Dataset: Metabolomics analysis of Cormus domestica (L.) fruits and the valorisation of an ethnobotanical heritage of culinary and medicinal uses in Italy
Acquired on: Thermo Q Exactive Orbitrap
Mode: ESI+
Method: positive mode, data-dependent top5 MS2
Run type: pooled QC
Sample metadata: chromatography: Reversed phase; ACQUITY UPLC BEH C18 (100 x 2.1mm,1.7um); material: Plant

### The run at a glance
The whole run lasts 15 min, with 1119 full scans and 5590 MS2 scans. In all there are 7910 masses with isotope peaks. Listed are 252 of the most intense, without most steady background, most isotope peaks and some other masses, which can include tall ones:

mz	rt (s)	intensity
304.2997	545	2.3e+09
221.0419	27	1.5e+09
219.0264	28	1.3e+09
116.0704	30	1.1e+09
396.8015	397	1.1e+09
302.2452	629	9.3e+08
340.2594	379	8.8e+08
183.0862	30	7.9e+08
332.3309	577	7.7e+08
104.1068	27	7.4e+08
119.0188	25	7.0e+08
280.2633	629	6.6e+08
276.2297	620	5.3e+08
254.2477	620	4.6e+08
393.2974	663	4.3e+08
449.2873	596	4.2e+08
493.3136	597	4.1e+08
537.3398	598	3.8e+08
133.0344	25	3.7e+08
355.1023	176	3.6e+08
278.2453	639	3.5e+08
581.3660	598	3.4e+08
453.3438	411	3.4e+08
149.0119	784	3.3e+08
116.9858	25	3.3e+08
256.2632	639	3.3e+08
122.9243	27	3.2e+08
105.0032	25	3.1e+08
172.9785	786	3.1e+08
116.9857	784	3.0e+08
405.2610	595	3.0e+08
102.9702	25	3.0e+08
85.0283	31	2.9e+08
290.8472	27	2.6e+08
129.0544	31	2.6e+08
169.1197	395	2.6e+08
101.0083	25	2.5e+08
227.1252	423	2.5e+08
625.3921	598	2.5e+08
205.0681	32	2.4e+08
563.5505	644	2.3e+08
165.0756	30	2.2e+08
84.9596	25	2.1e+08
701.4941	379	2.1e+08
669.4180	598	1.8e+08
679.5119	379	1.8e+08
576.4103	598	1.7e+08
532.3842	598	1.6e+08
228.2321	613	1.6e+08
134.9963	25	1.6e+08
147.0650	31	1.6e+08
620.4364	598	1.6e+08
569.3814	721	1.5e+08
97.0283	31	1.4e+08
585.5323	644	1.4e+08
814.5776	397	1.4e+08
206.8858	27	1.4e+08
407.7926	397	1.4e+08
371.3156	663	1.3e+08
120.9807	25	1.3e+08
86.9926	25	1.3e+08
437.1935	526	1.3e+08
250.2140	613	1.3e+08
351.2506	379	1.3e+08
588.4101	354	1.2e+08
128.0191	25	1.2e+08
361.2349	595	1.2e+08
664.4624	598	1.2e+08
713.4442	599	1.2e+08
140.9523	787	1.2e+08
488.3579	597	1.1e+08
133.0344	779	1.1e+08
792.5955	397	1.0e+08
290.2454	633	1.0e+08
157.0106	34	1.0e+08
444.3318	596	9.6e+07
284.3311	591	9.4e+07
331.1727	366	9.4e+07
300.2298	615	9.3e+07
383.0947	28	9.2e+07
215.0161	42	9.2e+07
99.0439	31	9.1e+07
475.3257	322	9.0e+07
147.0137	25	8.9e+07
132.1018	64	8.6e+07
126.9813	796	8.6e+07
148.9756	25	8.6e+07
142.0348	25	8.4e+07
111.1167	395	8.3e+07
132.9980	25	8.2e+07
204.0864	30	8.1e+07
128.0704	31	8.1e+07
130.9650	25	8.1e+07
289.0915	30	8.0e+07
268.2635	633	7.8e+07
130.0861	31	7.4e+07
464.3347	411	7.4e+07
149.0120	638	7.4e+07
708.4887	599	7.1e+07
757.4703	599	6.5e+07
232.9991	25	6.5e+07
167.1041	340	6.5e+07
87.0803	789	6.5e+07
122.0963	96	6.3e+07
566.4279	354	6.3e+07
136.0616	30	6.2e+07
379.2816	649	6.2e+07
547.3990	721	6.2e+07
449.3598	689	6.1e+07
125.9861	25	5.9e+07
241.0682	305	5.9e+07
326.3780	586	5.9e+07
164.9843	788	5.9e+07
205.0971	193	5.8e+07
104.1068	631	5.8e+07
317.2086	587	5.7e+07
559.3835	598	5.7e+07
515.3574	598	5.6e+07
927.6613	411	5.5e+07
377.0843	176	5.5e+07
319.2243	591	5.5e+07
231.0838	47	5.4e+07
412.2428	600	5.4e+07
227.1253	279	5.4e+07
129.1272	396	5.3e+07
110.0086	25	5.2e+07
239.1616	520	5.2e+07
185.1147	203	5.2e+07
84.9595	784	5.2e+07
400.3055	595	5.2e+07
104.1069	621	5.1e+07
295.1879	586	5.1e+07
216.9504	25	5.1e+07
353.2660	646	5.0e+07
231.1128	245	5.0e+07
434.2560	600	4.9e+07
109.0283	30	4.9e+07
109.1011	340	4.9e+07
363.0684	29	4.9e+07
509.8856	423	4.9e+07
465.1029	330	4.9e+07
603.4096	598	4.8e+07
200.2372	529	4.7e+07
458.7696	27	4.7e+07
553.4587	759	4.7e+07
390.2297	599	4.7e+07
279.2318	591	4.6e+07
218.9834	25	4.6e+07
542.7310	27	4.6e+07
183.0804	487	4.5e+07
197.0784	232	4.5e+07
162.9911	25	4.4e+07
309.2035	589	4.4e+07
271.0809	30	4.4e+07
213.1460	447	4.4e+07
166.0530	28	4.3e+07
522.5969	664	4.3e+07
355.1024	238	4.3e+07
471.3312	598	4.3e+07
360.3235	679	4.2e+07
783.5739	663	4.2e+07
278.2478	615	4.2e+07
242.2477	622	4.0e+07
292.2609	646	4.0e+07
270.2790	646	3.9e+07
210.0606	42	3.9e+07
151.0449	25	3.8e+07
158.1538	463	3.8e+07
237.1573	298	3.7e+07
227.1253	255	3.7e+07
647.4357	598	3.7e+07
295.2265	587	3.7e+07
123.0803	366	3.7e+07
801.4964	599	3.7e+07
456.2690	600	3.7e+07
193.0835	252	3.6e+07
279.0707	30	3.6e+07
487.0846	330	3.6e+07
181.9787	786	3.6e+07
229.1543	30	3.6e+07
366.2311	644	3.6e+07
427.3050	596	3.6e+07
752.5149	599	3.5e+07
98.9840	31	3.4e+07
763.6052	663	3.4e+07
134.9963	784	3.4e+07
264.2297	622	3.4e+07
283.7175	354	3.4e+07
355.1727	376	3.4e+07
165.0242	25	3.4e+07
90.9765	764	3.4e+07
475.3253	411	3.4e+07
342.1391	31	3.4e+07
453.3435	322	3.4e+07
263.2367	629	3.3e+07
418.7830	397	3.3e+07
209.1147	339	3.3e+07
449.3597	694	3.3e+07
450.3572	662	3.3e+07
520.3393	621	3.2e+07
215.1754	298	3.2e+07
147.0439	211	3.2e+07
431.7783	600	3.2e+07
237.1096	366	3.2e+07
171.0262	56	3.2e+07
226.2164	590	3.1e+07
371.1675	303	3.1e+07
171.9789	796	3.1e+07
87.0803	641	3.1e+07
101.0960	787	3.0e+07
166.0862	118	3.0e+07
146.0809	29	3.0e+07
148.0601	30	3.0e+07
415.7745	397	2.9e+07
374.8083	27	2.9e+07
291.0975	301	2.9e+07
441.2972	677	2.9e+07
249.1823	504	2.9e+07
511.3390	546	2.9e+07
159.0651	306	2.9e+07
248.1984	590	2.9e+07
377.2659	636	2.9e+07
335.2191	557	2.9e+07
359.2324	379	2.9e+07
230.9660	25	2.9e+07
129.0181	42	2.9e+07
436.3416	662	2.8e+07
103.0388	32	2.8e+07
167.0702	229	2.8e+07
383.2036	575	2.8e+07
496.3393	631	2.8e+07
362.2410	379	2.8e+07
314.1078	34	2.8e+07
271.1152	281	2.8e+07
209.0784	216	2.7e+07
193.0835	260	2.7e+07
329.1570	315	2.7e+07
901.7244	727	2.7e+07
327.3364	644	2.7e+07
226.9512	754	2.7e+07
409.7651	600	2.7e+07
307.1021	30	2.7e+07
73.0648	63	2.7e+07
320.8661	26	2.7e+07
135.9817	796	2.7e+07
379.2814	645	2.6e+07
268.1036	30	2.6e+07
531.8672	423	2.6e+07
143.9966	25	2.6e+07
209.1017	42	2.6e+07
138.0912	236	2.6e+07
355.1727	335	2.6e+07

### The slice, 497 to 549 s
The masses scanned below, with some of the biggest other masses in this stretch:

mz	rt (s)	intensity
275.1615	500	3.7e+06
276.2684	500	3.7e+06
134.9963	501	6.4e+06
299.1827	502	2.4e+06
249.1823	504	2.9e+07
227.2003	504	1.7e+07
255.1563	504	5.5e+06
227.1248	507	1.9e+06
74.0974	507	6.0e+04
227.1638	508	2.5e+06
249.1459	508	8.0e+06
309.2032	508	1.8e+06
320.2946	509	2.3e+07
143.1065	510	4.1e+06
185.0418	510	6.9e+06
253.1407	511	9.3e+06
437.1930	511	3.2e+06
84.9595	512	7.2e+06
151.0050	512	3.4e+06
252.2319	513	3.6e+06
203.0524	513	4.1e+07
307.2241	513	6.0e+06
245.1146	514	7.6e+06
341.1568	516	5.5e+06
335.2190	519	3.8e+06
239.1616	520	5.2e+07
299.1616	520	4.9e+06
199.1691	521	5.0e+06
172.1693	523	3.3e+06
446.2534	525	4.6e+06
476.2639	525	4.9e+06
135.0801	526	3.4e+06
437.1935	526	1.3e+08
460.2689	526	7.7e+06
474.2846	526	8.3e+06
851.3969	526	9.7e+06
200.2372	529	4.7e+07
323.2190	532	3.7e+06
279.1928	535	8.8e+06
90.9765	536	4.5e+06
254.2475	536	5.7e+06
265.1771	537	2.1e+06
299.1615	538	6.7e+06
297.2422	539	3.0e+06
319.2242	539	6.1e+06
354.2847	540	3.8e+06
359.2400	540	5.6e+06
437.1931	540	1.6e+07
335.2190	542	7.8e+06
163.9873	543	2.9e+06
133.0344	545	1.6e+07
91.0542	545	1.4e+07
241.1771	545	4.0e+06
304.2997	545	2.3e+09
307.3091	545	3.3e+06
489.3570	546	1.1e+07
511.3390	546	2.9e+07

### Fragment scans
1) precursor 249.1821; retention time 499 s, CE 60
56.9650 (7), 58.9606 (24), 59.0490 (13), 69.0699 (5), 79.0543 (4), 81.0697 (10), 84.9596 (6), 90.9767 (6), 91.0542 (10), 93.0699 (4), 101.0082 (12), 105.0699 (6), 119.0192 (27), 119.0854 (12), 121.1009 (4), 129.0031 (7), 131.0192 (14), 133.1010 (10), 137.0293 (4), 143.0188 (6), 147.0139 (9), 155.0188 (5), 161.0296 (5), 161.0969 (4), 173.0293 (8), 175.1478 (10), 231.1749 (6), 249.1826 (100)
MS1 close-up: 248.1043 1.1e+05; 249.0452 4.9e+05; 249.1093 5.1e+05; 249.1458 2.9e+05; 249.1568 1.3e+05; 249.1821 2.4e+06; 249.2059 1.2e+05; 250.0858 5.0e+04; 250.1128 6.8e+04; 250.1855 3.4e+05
Ion formula C14H26NaO2+; adduct and structure open. Another ion of the same compound would help confirm this.

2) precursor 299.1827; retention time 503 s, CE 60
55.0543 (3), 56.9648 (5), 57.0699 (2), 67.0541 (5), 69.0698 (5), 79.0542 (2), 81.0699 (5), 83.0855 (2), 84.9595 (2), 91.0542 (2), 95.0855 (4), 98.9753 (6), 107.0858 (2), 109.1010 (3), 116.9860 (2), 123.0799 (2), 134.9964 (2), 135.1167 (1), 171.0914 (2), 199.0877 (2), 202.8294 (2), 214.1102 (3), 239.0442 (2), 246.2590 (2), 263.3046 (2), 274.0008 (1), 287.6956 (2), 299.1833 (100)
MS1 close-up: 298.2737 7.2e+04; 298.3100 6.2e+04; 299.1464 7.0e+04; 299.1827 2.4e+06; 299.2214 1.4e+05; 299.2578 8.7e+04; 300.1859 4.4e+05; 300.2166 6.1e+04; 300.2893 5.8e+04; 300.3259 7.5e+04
Fragments with one fitting formula: 135.1167 C10H15+, 109.1010 C8H13+, 107.0858 C8H11+, 95.0855 C7H11+, 91.0542 C7H7+, 83.0855 C6H11+, 81.0699 C6H9+, 79.0542 C6H7+, 69.0698 C5H9+, 67.0541 C5H7+, 57.0699 C4H9+, 55.0543 C4H7+. Possible markers: 91.0542 (benzyl or tropylium). No confident formula. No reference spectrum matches.

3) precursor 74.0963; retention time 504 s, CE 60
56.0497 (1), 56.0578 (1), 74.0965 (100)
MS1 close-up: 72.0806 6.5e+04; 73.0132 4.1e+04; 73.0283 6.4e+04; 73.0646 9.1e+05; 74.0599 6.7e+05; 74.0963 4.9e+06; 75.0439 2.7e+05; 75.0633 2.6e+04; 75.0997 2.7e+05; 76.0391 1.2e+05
Ion formula C4H12N+; adduct and structure open. May be an in-source fragment.

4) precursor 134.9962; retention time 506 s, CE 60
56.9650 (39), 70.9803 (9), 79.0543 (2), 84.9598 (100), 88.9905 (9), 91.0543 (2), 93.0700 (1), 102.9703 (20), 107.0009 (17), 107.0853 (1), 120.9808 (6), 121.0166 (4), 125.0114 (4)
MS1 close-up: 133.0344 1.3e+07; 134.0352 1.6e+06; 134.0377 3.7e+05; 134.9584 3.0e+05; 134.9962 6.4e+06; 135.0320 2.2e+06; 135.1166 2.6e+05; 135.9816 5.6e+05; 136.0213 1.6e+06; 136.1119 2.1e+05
Reads as calcium adduct ion (CaC2H7O4+).

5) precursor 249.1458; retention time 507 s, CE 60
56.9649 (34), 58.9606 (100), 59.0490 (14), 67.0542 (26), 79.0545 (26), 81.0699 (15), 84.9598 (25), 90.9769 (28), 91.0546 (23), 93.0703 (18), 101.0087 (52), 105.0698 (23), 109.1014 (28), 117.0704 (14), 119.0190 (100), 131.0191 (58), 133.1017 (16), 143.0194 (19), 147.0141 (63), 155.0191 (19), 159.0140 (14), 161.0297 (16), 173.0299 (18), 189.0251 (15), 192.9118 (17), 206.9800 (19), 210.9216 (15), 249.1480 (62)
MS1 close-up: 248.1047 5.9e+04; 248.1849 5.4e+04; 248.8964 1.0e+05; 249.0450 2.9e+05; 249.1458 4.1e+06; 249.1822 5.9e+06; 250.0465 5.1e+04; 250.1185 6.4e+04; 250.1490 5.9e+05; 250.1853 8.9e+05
Ion formula C13H22NaO3+; adduct and structure open. Another ion of the same compound would help confirm this. The spectrum may be mixed.

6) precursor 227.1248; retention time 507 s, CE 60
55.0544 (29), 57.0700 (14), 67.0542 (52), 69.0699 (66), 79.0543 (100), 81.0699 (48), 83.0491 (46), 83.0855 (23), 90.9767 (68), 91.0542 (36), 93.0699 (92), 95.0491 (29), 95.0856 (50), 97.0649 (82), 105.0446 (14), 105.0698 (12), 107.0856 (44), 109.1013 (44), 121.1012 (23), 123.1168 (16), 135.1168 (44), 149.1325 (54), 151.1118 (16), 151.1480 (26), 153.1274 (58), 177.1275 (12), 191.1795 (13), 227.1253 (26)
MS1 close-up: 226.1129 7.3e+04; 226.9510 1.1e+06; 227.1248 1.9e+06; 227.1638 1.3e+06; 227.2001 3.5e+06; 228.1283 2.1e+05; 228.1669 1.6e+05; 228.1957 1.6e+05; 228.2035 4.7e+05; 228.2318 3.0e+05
Ion formula probably C10H20NaO4+. The call may need more than this one scan. The spectrum may be mixed.
Fragment ions:
- 227.1253: C10H20NaO4+ precursor
- 153.1274: C10H17O+
- 151.1118: C10H15O+
- 135.1168: C10H15+
- 123.1168: C9H15+
- 121.1012: C9H13+
- 109.1013: C8H13+
- 107.0856: C8H11+
- 105.0698: C8H9+
- 97.0649: C6H9O+
- 95.0856: C7H11+
- 95.0491: C6H7O+
- 93.0699: C7H9+
- 91.0542: C7H7+
- 83.0855: C6H11+
- 83.0491: C5H7O+
- 81.0699: C6H9+
- 79.0543: C6H7+
- 69.0699: C5H9+
- 67.0542: C5H7+
- 57.0700: C4H9+
- 55.0544: C4H7+

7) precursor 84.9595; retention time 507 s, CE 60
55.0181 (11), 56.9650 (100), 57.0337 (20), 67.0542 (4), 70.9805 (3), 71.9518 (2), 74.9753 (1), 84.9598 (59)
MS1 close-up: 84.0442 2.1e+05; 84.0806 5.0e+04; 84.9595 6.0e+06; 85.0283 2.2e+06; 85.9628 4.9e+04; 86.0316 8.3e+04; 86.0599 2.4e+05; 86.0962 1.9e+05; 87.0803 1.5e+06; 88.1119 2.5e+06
Likely inorganic or metal-containing ion.

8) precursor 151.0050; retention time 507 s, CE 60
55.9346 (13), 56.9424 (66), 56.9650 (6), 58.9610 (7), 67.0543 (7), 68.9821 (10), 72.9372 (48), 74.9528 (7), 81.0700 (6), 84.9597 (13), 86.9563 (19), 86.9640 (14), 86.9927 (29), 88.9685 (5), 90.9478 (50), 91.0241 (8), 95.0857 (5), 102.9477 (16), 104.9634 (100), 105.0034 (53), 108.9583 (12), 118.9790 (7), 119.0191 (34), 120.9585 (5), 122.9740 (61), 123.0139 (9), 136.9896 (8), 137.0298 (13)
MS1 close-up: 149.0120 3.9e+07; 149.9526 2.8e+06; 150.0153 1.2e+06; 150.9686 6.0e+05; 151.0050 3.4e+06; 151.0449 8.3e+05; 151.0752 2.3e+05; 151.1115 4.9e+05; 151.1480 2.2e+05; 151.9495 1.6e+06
Likely inorganic or metal-containing ion. The spectrum may be mixed.

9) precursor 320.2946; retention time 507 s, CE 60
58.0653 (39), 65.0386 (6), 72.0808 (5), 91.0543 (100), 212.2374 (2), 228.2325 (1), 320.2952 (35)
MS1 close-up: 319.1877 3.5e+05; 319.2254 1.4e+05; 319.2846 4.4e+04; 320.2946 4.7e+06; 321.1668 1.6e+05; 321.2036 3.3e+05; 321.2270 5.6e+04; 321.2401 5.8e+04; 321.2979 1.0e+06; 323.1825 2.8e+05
Ion C21H38NO+, likely [M]+ of C21H38NO; structure open.
Fragment ions:
- 320.2952: C21H38NO+ precursor
- 91.0543: C7H7+
- 72.0808: C4H10N+
- 65.0386: C5H5+
- 58.0653: C3H8N+

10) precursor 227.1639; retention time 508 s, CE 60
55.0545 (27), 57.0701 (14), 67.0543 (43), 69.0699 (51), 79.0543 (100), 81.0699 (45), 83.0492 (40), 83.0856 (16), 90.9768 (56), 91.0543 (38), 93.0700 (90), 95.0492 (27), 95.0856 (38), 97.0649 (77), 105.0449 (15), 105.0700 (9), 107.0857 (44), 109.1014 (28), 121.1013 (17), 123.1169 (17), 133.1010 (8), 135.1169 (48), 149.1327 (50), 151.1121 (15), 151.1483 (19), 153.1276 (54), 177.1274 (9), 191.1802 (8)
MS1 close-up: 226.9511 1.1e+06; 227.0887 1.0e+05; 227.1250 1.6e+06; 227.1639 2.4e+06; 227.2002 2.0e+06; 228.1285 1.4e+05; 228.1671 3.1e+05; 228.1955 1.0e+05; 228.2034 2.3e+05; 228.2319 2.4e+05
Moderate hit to Methyl dihydrojasmonate, cis-(+)-, CCCCCC1C(=O)CCC1CC(=O)OC; C13H22O3 as [M+H]+. The formula is firmer than the structure.
Fragment ions:
- 177.1274: C12H17O+
- 153.1276: C10H17O+ (loss of C3H6O2)
- 151.1121: C10H15O+ (loss of C3H8O2)
- 149.1327: C11H17+ (loss of C2H6O3)
- 135.1169: C10H15+ (loss of C3H8O3)
- 133.1010: C10H13+
- 107.0857: C8H11+
- 97.0649: C6H9O+
- 95.0856: C7H11+
- 95.0492: C6H7O+
- 93.0700: C7H9+
- 91.0543: C7H7+
- 83.0856: C6H11+
- 83.0492: C5H7O+
- 81.0699: C6H9+
- 79.0543: C6H7+
- 69.0699: C5H9+
- 67.0543: C5H7+
- 57.0701: C4H9+
- 55.0545: C4H7+

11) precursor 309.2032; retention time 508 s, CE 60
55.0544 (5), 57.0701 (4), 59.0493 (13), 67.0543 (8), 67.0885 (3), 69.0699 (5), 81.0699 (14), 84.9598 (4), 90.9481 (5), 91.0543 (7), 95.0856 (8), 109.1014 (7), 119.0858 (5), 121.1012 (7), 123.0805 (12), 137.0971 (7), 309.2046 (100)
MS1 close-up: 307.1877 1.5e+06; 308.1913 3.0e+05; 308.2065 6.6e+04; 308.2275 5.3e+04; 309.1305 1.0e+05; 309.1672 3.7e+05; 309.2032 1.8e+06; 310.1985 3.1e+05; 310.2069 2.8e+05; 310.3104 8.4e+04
Ion formula probably C16H30NaO4+. The call may need more than this one scan.
Fragment ions:
- 309.2046: C16H30NaO4+ precursor
- 137.0971: C9H13O+
- 123.0805: C8H11O+
- 121.1012: C9H13+
- 119.0858: C9H11+
- 109.1014: C8H13+
- 95.0856: C7H11+
- 91.0543: C7H7+
- 81.0699: C6H9+
- 69.0699: C5H9+
- 67.0543: C5H7+
- 59.0493: C3H7O+
- 57.0701: C4H9+
- 55.0544: C4H7+

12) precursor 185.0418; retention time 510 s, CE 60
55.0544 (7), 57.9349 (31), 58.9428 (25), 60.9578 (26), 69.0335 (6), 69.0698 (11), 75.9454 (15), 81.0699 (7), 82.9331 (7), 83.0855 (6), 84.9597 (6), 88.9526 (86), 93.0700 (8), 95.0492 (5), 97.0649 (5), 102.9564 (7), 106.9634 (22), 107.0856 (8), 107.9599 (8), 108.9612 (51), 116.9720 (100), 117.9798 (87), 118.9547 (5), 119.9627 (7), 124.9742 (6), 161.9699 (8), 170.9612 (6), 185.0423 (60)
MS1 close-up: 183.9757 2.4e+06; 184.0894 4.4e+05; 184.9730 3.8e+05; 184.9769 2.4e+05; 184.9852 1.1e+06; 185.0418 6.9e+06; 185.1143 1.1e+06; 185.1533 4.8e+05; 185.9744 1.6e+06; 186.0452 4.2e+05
Likely inorganic or metal-containing ion.

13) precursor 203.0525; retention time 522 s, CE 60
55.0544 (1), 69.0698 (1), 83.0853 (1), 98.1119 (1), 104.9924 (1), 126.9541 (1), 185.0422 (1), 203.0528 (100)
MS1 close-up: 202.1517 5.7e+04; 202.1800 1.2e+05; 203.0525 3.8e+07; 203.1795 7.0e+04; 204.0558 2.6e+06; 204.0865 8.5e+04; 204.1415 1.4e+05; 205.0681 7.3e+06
Ion C6H12NaO6+, likely [M+Na]+ of C6H12O6; structure open.
Fragment ions:
- 203.0528: C6H12NaO6+ precursor
- 185.0422: C6H10NaO5+ (loss of H2O)
- 55.0544: C4H7+

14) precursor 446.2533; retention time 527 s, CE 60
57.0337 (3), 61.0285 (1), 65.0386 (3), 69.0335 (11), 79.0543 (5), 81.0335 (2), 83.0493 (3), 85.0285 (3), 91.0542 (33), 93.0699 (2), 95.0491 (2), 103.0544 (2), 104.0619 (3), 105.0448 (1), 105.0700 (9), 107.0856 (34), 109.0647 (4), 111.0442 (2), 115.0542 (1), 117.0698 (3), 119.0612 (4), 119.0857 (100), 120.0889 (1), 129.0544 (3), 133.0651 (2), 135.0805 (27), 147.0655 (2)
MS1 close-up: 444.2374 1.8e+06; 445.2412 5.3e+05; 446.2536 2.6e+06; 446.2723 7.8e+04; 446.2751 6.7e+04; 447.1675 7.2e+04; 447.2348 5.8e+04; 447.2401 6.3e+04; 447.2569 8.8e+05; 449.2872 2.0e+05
Ion C25H36NO6+, likely [M+NH4]+ of C25H32O6; structure open.
Fragment ions:
- 135.0805: C9H11O+
- 119.0857: C9H11+
- 109.0647: C7H9O+
- 107.0856: C8H11+
- 105.0700: C8H9+
- 91.0542: C7H7+
- 79.0543: C6H7+
- 69.0335: C4H5O+
Ranked candidates for C25H32O6 [M+NH4]+:
- Cc1ccc(C2OC(C(O)CO)C3OC(c4ccc(C)c(C)c4)OC(C)C3O2)cc1C (0.13)
- Cc1ccc(C2OC3COC(c4ccc(C(C)C)cc4)OC3C(C(O)CO)O2)cc1C (0.09)
- Cc1ccc(C2OCC3OC(c4ccc(C(C)C)cc4)OC(C(O)CO)C3O2)cc1C (0.05)
- other (0.73)

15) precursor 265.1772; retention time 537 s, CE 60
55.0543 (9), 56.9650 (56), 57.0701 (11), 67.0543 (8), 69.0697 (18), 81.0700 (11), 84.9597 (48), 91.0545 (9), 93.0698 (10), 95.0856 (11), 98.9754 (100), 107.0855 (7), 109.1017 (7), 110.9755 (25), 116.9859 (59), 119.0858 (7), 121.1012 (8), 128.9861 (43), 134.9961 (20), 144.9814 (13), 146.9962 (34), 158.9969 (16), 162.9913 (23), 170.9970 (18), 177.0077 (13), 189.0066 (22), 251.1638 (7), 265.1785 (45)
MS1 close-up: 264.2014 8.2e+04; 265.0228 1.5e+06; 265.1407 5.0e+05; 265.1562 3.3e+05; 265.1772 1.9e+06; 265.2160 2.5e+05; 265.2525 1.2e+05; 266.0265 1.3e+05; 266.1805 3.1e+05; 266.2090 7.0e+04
Fragments with one fitting formula: 109.1017 C8H13+, 95.0856 C7H11+, 81.0700 C6H9+, 69.0697 C5H9+, 67.0543 C5H7+, 57.0701 C4H9+, 55.0543 C4H7+. No confident formula. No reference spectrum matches. The spectrum may be mixed.

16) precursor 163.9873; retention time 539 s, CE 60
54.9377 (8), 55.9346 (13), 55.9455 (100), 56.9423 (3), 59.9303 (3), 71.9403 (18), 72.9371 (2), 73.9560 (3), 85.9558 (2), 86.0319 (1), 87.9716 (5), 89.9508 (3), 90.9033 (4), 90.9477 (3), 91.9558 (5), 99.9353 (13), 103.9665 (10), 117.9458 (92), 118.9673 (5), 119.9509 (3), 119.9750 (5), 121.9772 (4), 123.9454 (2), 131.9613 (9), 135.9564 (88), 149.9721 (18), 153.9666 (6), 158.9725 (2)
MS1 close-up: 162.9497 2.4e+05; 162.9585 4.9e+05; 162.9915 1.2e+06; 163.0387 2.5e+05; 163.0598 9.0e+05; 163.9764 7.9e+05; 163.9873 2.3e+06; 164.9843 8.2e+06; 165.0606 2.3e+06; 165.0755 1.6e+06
Likely inorganic or metal-containing ion.

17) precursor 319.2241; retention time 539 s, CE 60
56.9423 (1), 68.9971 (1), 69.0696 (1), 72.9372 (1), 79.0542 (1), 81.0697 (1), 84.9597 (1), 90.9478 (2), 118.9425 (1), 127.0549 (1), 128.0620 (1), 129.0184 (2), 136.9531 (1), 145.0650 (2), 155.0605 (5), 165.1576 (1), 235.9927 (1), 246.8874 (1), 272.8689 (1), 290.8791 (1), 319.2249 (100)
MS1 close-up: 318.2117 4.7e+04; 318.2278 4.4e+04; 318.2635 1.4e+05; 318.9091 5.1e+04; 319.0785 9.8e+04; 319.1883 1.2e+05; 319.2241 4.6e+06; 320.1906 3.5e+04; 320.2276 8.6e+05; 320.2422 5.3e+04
Ion formula C18H32NaO3+; adduct and structure open. Another ion of the same compound would help confirm this.

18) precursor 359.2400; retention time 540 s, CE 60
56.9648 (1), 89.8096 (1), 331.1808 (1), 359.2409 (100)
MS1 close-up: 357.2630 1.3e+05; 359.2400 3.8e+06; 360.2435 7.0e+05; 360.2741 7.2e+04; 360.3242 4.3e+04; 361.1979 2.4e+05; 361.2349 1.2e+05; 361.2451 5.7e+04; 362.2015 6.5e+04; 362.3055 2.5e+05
Ion formula C17H36NaO6+; adduct and structure open. Another ion of the same compound would help confirm this.

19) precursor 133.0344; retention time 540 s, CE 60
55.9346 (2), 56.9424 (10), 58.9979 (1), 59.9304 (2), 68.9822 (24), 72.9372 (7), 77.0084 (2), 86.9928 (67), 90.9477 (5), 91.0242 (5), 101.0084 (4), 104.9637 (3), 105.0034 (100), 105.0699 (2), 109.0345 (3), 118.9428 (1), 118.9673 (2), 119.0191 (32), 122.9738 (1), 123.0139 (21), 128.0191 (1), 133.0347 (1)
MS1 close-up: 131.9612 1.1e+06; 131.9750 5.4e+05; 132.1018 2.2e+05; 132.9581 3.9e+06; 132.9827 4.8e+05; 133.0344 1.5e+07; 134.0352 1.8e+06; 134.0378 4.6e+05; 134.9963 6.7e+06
Reads as magnesium adduct ion (MgC3H9O4+).

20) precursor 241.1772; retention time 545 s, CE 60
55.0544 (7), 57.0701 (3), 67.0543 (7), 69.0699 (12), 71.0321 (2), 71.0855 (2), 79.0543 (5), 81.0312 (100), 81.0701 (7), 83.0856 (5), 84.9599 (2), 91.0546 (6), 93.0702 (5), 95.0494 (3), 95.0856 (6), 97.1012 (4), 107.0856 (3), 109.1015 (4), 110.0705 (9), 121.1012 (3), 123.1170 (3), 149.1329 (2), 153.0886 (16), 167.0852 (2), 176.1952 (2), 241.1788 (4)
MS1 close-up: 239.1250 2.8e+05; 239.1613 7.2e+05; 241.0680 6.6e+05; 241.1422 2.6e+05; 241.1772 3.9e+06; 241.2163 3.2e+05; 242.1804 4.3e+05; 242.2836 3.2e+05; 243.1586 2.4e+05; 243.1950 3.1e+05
Ion formula probably C12H26NaO3+. A better scan would help confirm this.
Fragment ions:
- 241.1788: C12H26NaO3+ precursor
- 153.0886: C7H14NaO2+ (loss of C5H12O)
- 109.1015: C8H13+
- 95.0856: C7H11+
- 93.0702: C7H9+
- 83.0856: C6H11+
- 81.0701: C6H9+
- 81.0312: C3H6NaO+
- 79.0543: C6H7+
- 69.0699: C5H9+
- 67.0543: C5H7+
- 55.0544: C4H7+

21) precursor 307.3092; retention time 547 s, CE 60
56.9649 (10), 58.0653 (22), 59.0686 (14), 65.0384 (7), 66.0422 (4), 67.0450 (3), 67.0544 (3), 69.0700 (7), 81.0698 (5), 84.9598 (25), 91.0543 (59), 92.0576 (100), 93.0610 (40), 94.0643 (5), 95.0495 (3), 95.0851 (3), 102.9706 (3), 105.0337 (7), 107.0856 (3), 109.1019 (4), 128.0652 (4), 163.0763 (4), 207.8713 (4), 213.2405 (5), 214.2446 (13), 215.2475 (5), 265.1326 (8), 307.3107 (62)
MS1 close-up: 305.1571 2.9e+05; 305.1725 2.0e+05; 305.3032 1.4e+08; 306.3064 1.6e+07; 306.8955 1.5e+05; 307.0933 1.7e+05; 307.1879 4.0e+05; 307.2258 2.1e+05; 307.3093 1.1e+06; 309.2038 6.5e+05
Fragments with one fitting formula: 91.0543 C7H7+, 69.0700 C5H9+, 65.0384 C5H5+, 58.0653 C3H8N+. Possible markers: 91.0543 (benzyl or tropylium). No confident formula. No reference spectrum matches.

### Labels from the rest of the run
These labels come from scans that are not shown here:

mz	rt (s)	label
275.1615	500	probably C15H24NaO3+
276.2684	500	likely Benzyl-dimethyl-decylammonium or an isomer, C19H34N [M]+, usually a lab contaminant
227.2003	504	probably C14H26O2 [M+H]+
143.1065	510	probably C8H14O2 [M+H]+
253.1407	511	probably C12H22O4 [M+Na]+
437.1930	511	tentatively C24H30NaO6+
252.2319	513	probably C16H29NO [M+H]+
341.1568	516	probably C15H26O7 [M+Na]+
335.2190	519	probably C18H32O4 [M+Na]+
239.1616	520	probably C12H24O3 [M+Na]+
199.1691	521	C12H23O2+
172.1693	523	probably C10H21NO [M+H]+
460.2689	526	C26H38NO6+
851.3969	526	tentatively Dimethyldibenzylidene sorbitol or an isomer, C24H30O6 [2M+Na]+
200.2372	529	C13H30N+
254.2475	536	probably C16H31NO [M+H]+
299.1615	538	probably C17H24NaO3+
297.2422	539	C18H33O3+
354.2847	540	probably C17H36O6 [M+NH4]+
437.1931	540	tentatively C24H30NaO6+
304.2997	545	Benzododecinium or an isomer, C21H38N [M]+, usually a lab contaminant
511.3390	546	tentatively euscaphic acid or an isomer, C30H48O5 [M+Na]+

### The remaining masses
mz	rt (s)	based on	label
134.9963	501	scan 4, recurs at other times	probably a calcium adduct ion (perhaps background, or a peak's tail)
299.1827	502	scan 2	not assigned
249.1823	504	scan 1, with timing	probably [M+Na]+ of the molecule that gives 227.2003 (C14H26O2)
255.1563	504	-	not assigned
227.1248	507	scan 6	tentatively C10H20NaO4+ (the spectrum may be mixed)
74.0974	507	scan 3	probably C4H12N+
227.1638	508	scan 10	tentatively Methyl dihydrojasmonate, cis-(+)- or an isomer, C13H22O3 [M+H]+
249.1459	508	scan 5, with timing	probably [M+Na]+ of the molecule that gives 227.1638 (tentatively Methyl dihydrojasmonate, cis-(+)- or an isomer)
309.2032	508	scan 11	tentatively C16H30NaO4+
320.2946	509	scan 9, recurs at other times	probably C21H38NO [M]+ (perhaps background, or a peak's tail)
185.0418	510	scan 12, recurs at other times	probably an inorganic or metal-containing ion (perhaps background, or a peak's tail)
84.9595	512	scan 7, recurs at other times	probably an inorganic or metal-containing ion (perhaps background, or a peak's tail)
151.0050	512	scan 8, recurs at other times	probably an inorganic or metal-containing ion (perhaps background, or a peak's tail)
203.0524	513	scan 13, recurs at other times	probably C6H12O6 [M+Na]+ (perhaps background, or a peak's tail)
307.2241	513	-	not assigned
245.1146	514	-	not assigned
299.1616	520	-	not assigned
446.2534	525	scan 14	probably C25H32O6 [M+NH4]+
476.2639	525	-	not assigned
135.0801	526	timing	probably an in-source fragment of the molecule that gives 446.2534 (C25H32O6)
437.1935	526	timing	probably [M+Na]+ of the molecule that gives 851.3969 (tentatively Dimethyldibenzylidene sorbitol or an isomer)
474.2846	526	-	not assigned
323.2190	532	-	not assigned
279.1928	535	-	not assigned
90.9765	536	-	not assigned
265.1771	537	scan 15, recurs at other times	not assigned (perhaps background, or a peak's tail)
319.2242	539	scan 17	probably C18H32NaO3+
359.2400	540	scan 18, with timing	probably [M+Na]+ of the molecule that gives 354.2847 (C17H36O6)
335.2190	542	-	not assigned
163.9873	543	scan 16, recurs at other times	probably an inorganic or metal-containing ion (perhaps background, or a peak's tail)
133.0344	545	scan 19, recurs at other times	probably a magnesium adduct ion (perhaps background, or a peak's tail)
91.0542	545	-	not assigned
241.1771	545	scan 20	tentatively C12H26NaO3+
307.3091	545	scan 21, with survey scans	probably an isotope peak of 304.2997
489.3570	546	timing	probably [M+H]+ of the molecule that gives 511.3390 (tentatively euscaphic acid or an isomer)

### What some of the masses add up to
- At 504 s, 2 masses probably come from one molecule, C14H26O2: 227.2003 [M+H]+ and 249.1823 [M+Na]+.
- At 508 s, 2 masses probably come from one molecule, tentatively Methyl dihydrojasmonate, cis-(+)- or an isomer (C13H22O3): 227.1638 [M+H]+ and 249.1459 [M+Na]+.
- At 525 s, 2 masses probably come from one molecule, C25H32O6: 446.2534 [M+NH4]+ and 135.0801 fragment.
- At 526 s, 2 masses probably come from one molecule, tentatively Dimethyldibenzylidene sorbitol or an isomer (C24H30O6): 851.3969 [2M+Na]+ and 437.1935 [M+Na]+.
- At 540 s, 2 masses probably come from one molecule, C17H36O6: 354.2847 [M+NH4]+ and 359.2400 [M+Na]+.
- At 546 s, 2 masses probably come from one molecule, tentatively euscaphic acid or an isomer (C30H48O5): 511.3390 [M+Na]+ and 489.3570 [M+H]+.